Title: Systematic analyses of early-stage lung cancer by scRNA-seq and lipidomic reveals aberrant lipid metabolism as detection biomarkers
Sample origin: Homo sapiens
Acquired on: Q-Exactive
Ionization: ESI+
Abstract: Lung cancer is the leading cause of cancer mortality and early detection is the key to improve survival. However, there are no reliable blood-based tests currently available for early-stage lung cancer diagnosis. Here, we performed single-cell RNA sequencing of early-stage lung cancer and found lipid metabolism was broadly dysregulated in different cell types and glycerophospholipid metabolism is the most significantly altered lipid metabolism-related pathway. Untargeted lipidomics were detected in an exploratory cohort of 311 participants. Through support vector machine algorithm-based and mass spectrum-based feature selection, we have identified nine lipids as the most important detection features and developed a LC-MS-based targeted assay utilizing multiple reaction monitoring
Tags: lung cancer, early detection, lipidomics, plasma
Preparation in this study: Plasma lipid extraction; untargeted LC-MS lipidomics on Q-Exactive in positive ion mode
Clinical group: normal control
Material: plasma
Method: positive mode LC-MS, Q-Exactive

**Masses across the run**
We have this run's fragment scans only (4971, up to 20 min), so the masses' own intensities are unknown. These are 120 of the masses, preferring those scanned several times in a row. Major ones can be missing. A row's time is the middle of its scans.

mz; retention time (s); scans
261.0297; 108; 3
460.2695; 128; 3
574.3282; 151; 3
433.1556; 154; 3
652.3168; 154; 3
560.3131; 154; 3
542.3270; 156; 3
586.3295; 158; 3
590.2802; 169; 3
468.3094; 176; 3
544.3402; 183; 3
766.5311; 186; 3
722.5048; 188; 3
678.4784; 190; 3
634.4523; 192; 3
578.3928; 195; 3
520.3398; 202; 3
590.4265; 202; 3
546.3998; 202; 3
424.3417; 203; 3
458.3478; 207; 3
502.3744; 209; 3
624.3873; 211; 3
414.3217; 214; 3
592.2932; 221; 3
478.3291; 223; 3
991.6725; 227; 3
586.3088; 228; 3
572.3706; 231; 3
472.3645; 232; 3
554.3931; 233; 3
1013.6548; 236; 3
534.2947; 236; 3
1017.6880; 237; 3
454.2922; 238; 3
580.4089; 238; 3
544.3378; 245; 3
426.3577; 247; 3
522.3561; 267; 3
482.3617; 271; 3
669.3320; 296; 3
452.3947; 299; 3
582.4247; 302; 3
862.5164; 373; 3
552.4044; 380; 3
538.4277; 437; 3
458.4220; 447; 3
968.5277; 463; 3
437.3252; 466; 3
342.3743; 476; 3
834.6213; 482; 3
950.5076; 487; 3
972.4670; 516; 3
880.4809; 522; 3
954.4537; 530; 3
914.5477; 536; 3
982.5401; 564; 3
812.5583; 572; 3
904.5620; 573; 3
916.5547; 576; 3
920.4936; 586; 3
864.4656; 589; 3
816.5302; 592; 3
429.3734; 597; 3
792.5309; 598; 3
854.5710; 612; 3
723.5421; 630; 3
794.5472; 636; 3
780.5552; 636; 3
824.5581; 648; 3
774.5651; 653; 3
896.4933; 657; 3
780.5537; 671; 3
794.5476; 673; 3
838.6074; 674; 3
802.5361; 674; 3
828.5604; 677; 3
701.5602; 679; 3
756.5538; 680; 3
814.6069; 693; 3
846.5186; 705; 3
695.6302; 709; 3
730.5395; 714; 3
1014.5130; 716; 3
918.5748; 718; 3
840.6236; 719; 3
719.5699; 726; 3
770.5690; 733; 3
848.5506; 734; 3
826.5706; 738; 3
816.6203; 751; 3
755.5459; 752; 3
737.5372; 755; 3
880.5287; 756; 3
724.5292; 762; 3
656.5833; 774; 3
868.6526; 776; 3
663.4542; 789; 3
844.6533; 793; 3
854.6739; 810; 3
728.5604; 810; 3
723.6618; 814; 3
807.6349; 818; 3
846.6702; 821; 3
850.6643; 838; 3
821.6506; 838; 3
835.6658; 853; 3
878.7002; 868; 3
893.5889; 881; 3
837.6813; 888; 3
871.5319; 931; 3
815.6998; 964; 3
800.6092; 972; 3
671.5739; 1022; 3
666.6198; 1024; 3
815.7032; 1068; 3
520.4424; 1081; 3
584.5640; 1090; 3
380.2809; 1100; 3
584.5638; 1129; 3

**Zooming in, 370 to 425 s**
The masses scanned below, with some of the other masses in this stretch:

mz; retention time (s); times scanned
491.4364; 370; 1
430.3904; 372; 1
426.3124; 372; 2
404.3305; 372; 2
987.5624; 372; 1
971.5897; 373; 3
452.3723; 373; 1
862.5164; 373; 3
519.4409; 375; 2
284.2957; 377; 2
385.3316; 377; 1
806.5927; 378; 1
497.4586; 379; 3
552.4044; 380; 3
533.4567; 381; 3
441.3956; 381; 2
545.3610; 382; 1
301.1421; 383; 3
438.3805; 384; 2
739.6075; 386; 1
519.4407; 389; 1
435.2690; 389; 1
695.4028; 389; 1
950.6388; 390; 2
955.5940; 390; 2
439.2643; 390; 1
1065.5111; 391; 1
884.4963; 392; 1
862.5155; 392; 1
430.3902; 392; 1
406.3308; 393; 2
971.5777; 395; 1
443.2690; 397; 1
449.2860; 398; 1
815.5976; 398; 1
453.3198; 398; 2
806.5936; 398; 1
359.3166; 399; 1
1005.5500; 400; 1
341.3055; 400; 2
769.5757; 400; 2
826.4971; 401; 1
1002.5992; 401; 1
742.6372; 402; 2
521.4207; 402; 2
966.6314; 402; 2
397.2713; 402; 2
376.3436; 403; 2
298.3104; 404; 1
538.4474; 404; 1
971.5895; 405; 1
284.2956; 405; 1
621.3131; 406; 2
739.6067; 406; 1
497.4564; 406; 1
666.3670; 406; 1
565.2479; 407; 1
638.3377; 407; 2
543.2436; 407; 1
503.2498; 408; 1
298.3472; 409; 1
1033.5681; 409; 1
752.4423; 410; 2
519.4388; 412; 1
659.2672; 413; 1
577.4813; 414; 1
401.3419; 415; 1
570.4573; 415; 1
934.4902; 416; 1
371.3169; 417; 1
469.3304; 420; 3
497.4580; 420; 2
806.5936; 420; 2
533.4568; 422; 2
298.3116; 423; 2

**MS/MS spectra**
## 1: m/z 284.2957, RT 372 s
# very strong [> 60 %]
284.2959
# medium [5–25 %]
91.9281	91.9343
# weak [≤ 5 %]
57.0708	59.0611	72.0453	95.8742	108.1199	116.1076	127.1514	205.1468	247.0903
Ion formula C18H38NO+; adduct and structure open. May be an in-source fragment.

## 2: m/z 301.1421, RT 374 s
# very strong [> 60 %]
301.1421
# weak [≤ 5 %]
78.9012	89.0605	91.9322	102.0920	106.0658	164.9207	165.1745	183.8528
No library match. No formula scored well. Small ions: 106.0658 C7H8N+, 89.0605 C4H9O2+. Possible markers: 89.0605 (polyethylene glycol unit).

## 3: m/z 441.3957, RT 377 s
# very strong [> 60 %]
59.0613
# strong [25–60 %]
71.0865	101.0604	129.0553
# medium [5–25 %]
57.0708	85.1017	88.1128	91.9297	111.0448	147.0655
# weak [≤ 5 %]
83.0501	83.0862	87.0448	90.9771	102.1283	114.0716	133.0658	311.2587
Ion C27H53O4+, likely [M+H]+ of C27H52O4; structure open.
Assigned peaks:
- 57.0708: C4H9+
- 71.0865: C5H11+
- 85.1017: C6H13+
- 101.0604: C5H9O2+
- 111.0448: C6H7O2+
- 129.0553: C6H9O3+
- 147.0655: C6H11O4+
Chance of each structure for C27H52O4 [M+H]+:
- CCCCCCCCCCCCCOC(=O)CCCCC(=O)OCCCCCCCC (in silico) 14%
- something else 86%

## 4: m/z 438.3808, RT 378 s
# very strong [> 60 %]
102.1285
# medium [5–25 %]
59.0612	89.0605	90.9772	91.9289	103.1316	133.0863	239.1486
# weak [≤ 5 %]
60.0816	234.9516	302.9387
Tentative composition C23H52NO6+.
Assigned peaks:
- 239.1486: C10H23O6+

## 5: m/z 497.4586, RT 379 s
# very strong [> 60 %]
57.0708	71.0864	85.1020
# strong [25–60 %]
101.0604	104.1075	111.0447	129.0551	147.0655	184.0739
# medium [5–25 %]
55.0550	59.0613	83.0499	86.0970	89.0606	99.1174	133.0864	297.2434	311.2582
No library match. No formula scored well. Small ions: 104.1075 C5H14NO+, 99.1174 C7H15+, 89.0606 C4H9O2+, 86.0970 C5H12N+, 85.1020 C6H13+, 71.0864 C5H11+, 59.0613 C2H7N2+, 57.0708 C4H9+, 55.0550 C4H7+. Possible markers: 104.1075 (choline), 89.0606 (polyethylene glycol unit).

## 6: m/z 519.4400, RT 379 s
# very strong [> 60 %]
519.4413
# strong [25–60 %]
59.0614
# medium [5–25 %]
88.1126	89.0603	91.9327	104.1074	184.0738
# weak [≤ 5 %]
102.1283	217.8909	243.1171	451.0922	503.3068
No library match. No formula scored well. Small ions: 104.1074 C5H14NO+, 102.1283 C6H16N+, 89.0603 C4H9O2+, 88.1126 C5H14N+, 59.0614 C2H7N2+. Possible markers: 104.1074 (choline), 89.0603 (polyethylene glycol unit).

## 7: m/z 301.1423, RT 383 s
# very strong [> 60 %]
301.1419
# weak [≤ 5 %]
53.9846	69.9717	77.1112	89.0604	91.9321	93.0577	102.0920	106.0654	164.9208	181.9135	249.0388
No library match. No formula scored well. Small ions: 106.0654 C7H8N+, 89.0604 C4H9O2+. Possible markers: 89.0604 (polyethylene glycol unit).

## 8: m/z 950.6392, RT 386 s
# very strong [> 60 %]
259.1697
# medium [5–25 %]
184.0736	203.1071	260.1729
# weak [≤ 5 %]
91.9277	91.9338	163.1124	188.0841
Tentative composition C56H88NO11+.
Assigned peaks:
- 203.1071: C13H15O2+
- 259.1697: C17H23O2+

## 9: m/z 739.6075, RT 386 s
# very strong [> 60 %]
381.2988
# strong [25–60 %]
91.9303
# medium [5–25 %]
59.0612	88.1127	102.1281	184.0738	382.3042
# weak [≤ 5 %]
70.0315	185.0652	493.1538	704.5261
Tentative composition C42H84NaO8+.
Assigned peaks:
- 381.2988: C21H42NaO4+

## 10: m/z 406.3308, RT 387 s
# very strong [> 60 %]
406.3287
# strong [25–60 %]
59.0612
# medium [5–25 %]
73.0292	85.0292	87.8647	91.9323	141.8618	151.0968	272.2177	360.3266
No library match. No formula scored well. Precursor loses CH2O2 to 360.3266. Small ions: 85.0292 C4H5O2+, 73.0292 C3H5O2+, 59.0612 C2H7N2+.

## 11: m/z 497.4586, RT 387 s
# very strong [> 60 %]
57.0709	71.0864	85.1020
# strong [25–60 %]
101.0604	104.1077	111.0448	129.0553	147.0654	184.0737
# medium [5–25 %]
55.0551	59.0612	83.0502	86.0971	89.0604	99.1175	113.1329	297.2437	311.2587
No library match. No formula scored well. Small ions: 113.1329 C8H17+, 104.1077 C5H14NO+, 99.1175 C7H15+, 89.0604 C4H9O2+, 86.0971 C5H12N+, 85.1020 C6H13+, 71.0864 C5H11+, 59.0612 C2H7N2+, 57.0709 C4H9+, 55.0551 C4H7+. Possible markers: 104.1077 (choline).

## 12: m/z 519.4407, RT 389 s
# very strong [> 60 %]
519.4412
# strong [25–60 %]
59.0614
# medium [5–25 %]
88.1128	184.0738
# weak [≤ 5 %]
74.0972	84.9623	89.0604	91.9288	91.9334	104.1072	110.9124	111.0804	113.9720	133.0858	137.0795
Ion formula C31H60NaO4+; adduct and structure open. Another ion of the same compound would help confirm this.

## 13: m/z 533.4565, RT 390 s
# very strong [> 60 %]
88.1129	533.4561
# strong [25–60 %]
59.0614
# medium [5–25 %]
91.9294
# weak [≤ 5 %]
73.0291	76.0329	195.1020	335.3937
Ion formula C32H62NaO4+; adduct and structure open. Another ion of the same compound would help confirm this. Much of the strong signal is not assigned to this ion.

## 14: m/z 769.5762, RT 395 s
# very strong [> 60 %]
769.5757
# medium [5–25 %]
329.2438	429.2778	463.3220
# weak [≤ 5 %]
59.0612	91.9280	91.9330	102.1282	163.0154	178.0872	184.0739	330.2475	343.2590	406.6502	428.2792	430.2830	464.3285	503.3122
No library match. No formula scored well. Small ions: 102.1282 C6H16N+, 59.0612 C2H7N2+.

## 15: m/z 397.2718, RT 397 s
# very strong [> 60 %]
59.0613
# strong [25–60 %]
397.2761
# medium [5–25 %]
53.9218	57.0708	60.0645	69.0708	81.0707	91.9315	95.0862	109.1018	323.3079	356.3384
Ion formula C21H42KO4+; adduct and structure open. Another ion of the same compound would help confirm this. Much of the strong signal is not assigned to this ion.

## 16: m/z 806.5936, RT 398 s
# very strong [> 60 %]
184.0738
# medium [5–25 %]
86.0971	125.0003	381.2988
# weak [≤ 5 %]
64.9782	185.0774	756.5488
Tentatively the lipid PC 35:1;O2 (C43H84NO10P, [M+H]+).
Assigned peaks:
- 86.0971: C5H12N+
- 125.0003: C2H6O4P+
- 184.0738: C5H15NO4P+

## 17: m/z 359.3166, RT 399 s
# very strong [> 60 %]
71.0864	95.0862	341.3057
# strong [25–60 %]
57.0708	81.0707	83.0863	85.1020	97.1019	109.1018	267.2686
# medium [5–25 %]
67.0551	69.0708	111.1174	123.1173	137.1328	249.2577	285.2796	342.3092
Lipid MG 18:0 (C21H42O4, [M+H]+), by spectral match.
Assigned peaks:
- 57.0708: C4H9+
- 67.0551: C5H7+
- 69.0708: C5H9+
- 71.0864: C5H11+
- 81.0707: C6H9+
- 83.0863: C6H11+
- 85.1020: C6H13+
- 95.0862: C7H11+
- 97.1019: C7H13+
- 109.1018: C8H13+
- 111.1174: C8H15+
- 123.1173: C9H15+
- 137.1328: C10H17+
- 249.2577: C18H33+
- 267.2686: C18H35O+ loss of C3H8O3
- 285.2796: C18H37O2+ loss of C3H6O2
- 341.3057: C21H41O3+ loss of H2O

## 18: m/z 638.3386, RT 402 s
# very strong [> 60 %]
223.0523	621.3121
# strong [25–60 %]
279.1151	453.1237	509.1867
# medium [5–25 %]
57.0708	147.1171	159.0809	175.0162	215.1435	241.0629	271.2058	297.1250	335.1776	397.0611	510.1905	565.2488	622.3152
Tentatively CC(C)(C)c1ccc(OP2OCC3(CO2)COP(=O)(Oc2ccc(C(C)(C)C)cc2C(C)(C)C)OC3)c(C(C)(C)C)c1 (C33H50O7P2, [M+NH4]+).
Assigned peaks:
- 57.0708: C4H9+
- 147.1171: C11H15+
- 159.0809: C11H11O+
- 175.0162: C6H8O4P+
- 215.1435: C15H19O+
- 241.0629: C11H14O4P+
- 271.2058: C19H27O+
- 297.1250: C15H22O4P+
- 397.0611: C17H19O7P2+
- 453.1237: C21H27O7P2+
- 509.1867: C25H35O7P2+
- 565.2488: C29H43O7P2+ loss of C4H11N
- 621.3121: C33H51O7P2+ loss of NH3
Chance of each structure for C33H50O7P2 [M+NH4]+:
- CC(C)(C)c1ccc(OP2OCC3(CO2)COP(=O)(Oc2ccc(C(C)(C)C)cc2C(C)(C)C)OC3)c(C(C)(C)C)c1 55%
- something else 45%

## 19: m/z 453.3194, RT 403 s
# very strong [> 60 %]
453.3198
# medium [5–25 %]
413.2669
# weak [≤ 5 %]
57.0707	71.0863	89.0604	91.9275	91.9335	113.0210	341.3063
Tentative composition C24H46NaO6+.

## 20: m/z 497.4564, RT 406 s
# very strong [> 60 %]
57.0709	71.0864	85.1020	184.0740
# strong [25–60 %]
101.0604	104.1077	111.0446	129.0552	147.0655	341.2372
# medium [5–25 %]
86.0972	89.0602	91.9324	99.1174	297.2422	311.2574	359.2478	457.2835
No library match. No formula scored well. Small ions: 104.1077 C5H14NO+, 99.1174 C7H15+, 89.0602 C4H9O2+, 86.0972 C5H12N+, 85.1020 C6H13+, 71.0864 C5H11+, 57.0709 C4H9+. Possible markers: 104.1077 (choline).

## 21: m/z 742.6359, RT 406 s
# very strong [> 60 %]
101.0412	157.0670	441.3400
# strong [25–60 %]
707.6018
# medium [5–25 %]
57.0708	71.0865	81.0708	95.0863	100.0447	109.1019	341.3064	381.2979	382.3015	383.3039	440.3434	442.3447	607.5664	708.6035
Fragments are those of a diacylglycerol. Mass fits DG 18:0_26:6, C47H80O5, as [M+NH4]+.
Assigned peaks:
- 57.0708: C4H9+
- 71.0865: C5H11+
- 81.0708: C6H9+
- 95.0863: C7H11+
- 109.1019: C8H13+
- 157.0670: C11H9O+
- 341.3064: C21H41O3+
- 441.3400: C29H45O3+
- 607.5664: C39H75O4+
- 707.6018: C47H79O4+ loss of H2O + NH3

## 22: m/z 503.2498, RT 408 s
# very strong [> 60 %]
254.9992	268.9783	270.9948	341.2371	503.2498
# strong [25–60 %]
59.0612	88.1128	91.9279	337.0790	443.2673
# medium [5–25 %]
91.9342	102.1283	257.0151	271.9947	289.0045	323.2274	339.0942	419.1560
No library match. No formula scored well. Small ions: 102.1283 C6H16N+, 88.1128 C5H14N+, 59.0612 C2H7N2+.

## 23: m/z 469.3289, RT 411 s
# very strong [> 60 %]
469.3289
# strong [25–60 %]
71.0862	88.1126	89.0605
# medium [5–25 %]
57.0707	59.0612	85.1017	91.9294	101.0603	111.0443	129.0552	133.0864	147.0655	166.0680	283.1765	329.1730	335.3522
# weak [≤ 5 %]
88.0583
Tentative composition C28H46NaO4+. Another ion of the same compound would help confirm this.
Assigned peaks:
- 57.0707: C4H9+
- 71.0862: C5H11+
- 85.1017: C6H13+
- 101.0603: C5H9O2+
- 111.0443: C6H7O2+
- 129.0552: C6H9O3+
- 147.0655: C6H11O4+
- 329.1730: C18H26NaO4+
- 469.3289: C28H46NaO4+ precursor

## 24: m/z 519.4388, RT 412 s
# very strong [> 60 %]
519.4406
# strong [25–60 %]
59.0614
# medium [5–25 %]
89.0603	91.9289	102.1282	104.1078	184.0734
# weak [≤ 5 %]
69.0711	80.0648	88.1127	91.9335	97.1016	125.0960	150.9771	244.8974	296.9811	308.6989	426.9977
Ion formula C31H60NaO4+; adduct and structure open. Another ion of the same compound would help confirm this.

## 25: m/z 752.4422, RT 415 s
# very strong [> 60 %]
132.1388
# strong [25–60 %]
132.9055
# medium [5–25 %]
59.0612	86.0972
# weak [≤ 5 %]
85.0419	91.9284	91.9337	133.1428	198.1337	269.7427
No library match. No formula scored well. Small ions: 132.1388 C7H18NO+, 86.0972 C5H12N+, 59.0612 C2H7N2+. Possible markers: 86.0972 (leucine or isoleucine immonium).

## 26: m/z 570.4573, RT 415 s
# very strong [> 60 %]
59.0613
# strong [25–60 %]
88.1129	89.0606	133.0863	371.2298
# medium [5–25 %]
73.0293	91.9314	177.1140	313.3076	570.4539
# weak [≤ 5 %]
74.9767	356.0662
Tentative composition C29H64NO9+. The call may need more than this one scan.
Assigned peaks:
- 73.0293: C3H5O2+
- 89.0606: C4H9O2+
- 133.0863: C6H13O3+
- 177.1140: C8H17O4+
- 371.2298: C16H35O9+

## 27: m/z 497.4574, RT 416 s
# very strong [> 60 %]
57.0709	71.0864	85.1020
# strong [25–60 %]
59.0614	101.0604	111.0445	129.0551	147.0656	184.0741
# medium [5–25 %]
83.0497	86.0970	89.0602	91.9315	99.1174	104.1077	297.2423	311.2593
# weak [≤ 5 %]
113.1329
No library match. No formula scored well. Small ions: 104.1077 C5H14NO+, 99.1174 C7H15+, 89.0602 C4H9O2+, 86.0970 C5H12N+, 85.1020 C6H13+, 71.0864 C5H11+, 59.0614 C2H7N2+, 57.0709 C4H9+. Possible markers: 104.1077 (choline).

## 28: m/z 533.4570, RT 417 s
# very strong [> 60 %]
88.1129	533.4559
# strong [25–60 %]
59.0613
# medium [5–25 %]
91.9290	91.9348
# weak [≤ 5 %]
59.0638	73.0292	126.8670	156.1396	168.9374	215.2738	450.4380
Ion formula C32H62NaO4+; adduct and structure open. Another ion of the same compound would help confirm this. Much of the strong signal is not assigned to this ion.

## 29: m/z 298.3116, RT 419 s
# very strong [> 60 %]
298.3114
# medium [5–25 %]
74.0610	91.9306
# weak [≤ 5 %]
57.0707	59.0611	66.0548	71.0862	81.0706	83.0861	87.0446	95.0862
Tentative composition C19H40NO+.
Assigned peaks:
- 57.0707: C4H9+
- 71.0862: C5H11+
- 74.0610: C3H8NO+
- 81.0706: C6H9+
- 83.0861: C6H11+
- 95.0862: C7H11+
- 298.3114: C19H40NO+ precursor

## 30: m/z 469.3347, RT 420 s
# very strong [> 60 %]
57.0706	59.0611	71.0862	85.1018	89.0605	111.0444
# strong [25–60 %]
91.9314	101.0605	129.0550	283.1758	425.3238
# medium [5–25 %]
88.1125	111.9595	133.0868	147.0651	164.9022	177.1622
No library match. No formula scored well. Small ions: 89.0605 C4H9O2+, 88.1125 C5H14N+, 85.1018 C6H13+, 71.0862 C5H11+, 59.0611 C2H7N2+, 57.0706 C4H9+. Possible markers: 89.0605 (polyethylene glycol unit).

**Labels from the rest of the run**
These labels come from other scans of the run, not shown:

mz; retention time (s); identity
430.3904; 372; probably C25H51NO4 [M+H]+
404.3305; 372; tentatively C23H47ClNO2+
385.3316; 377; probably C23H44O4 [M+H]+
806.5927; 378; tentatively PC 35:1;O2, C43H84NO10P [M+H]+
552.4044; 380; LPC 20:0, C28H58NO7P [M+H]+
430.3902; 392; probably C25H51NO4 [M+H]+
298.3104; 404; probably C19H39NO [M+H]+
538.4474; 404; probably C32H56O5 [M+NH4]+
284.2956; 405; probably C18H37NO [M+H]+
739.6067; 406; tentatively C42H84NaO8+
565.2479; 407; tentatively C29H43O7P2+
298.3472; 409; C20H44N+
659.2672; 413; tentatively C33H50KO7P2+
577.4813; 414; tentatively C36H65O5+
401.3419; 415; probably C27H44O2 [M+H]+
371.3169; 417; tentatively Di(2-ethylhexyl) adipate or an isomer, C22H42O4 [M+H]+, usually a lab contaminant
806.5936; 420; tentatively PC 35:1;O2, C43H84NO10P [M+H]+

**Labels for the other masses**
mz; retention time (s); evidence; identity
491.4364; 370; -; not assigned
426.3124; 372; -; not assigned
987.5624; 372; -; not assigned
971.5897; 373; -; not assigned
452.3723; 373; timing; probably [M+Na]+ of the molecule that gives 430.3904 (C25H51NO4)
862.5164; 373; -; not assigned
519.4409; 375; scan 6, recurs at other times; not assigned (perhaps background, or a peak's tail)
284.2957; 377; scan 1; probably C18H38NO+
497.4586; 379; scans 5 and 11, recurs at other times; not assigned (perhaps background, or a peak's tail)
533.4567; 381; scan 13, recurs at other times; probably C32H62NaO4+ (the spectrum may be mixed) (perhaps background, or a peak's tail)
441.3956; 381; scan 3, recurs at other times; probably C27H52O4 [M+H]+ (perhaps background, or a peak's tail)
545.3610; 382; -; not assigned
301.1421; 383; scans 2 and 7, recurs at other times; not assigned (perhaps background, or a peak's tail)
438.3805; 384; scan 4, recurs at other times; tentatively C23H52NO6+ (perhaps background, or a peak's tail)
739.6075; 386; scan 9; tentatively C42H84NaO8+
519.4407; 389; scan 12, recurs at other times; probably C31H60NaO4+ (perhaps background, or a peak's tail)
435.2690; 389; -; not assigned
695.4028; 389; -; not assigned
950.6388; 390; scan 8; tentatively C56H88NO11+
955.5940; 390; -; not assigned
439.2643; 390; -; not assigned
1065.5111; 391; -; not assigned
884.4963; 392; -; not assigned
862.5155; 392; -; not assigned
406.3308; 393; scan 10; not assigned
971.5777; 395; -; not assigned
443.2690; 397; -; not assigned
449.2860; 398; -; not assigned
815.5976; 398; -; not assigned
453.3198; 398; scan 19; tentatively C24H46NaO6+
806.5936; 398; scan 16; tentatively PC 35:1;O2, C43H84NO10P [M+H]+
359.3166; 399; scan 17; putatively MG 18:0, C21H42O4 [M+H]+
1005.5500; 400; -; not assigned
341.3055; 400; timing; probably [M+H-H2O]+ of the molecule that gives 359.3166 (putatively MG 18:0)
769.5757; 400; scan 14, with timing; probably [M+2Na-H]+ of the molecule that gives 742.6372 (DG 18:0_26:6)
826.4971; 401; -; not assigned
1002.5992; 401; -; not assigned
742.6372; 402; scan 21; DG 18:0_26:6, C47H80O5 [M+NH4]+
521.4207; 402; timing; probably [M+H]+ of the molecule that gives 538.4474 (C32H56O5)
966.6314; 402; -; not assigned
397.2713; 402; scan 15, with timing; probably [M+K]+ of the molecule that gives 359.3166 (putatively MG 18:0)
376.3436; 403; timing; probably [M+NH4]+ of the molecule that gives 359.3166 (putatively MG 18:0)
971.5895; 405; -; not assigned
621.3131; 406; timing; probably [M+H]+ of the molecule that gives 638.3377 (C33H50O7P2), usually a lab contaminant
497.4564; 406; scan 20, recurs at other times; not assigned (perhaps background, or a peak's tail)
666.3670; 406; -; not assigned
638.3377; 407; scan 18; tentatively CC(C)(C)c1ccc(OP2OCC3(CO2)COP(=O)(Oc2ccc(C(C)(C)C)cc2C(C)(C)C)OC3)c(C(C)(C)C)c1, C33H50O7P2 [M+NH4]+, usually a lab contaminant
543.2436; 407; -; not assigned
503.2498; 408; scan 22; not assigned
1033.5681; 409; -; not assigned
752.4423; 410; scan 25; not assigned
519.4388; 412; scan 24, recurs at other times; probably C31H60NaO4+ (perhaps background, or a peak's tail)
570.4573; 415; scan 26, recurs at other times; tentatively C29H64NO9+ (perhaps background, or a peak's tail)
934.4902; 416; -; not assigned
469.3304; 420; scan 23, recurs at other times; tentatively C28H46NaO4+ (perhaps background, or a peak's tail)
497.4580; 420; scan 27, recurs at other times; not assigned (perhaps background, or a peak's tail)
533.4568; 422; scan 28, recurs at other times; probably C32H62NaO4+ (the spectrum may be mixed) (perhaps background, or a peak's tail)
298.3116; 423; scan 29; tentatively C19H40NO+

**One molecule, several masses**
- At 372 s, 2 masses probably come from one molecule, C25H51NO4: 430.3904 [M+H]+ and 452.3723 [M+Na]+.
- At 399 s, 4 masses probably come from one molecule, putatively MG 18:0 (C21H42O4): 359.3166 [M+H]+, 376.3436 [M+NH4]+, 397.2713 [M+K]+ and 341.3055 [M+H-H2O]+.
- At 402 s, 2 masses probably come from one molecule, DG 18:0_26:6 (C47H80O5): 742.6372 [M+NH4]+ and 769.5757 [M+2Na-H]+.
- At 404 s, 2 masses probably come from one molecule, C32H56O5: 538.4474 [M+NH4]+ and 521.4207 [M+H]+.
- At 407 s, 2 masses probably come from one molecule, tentatively CC(C)(C)c1ccc(OP2OCC3(CO2)COP(=O)(Oc2ccc(C(C)(C)C)cc2C(C)(C)C)OC3)c(C(C)(C)C)c1 (C33H50O7P2), usually a lab contaminant: 638.3377 [M+NH4]+ and 621.3131 [M+H]+.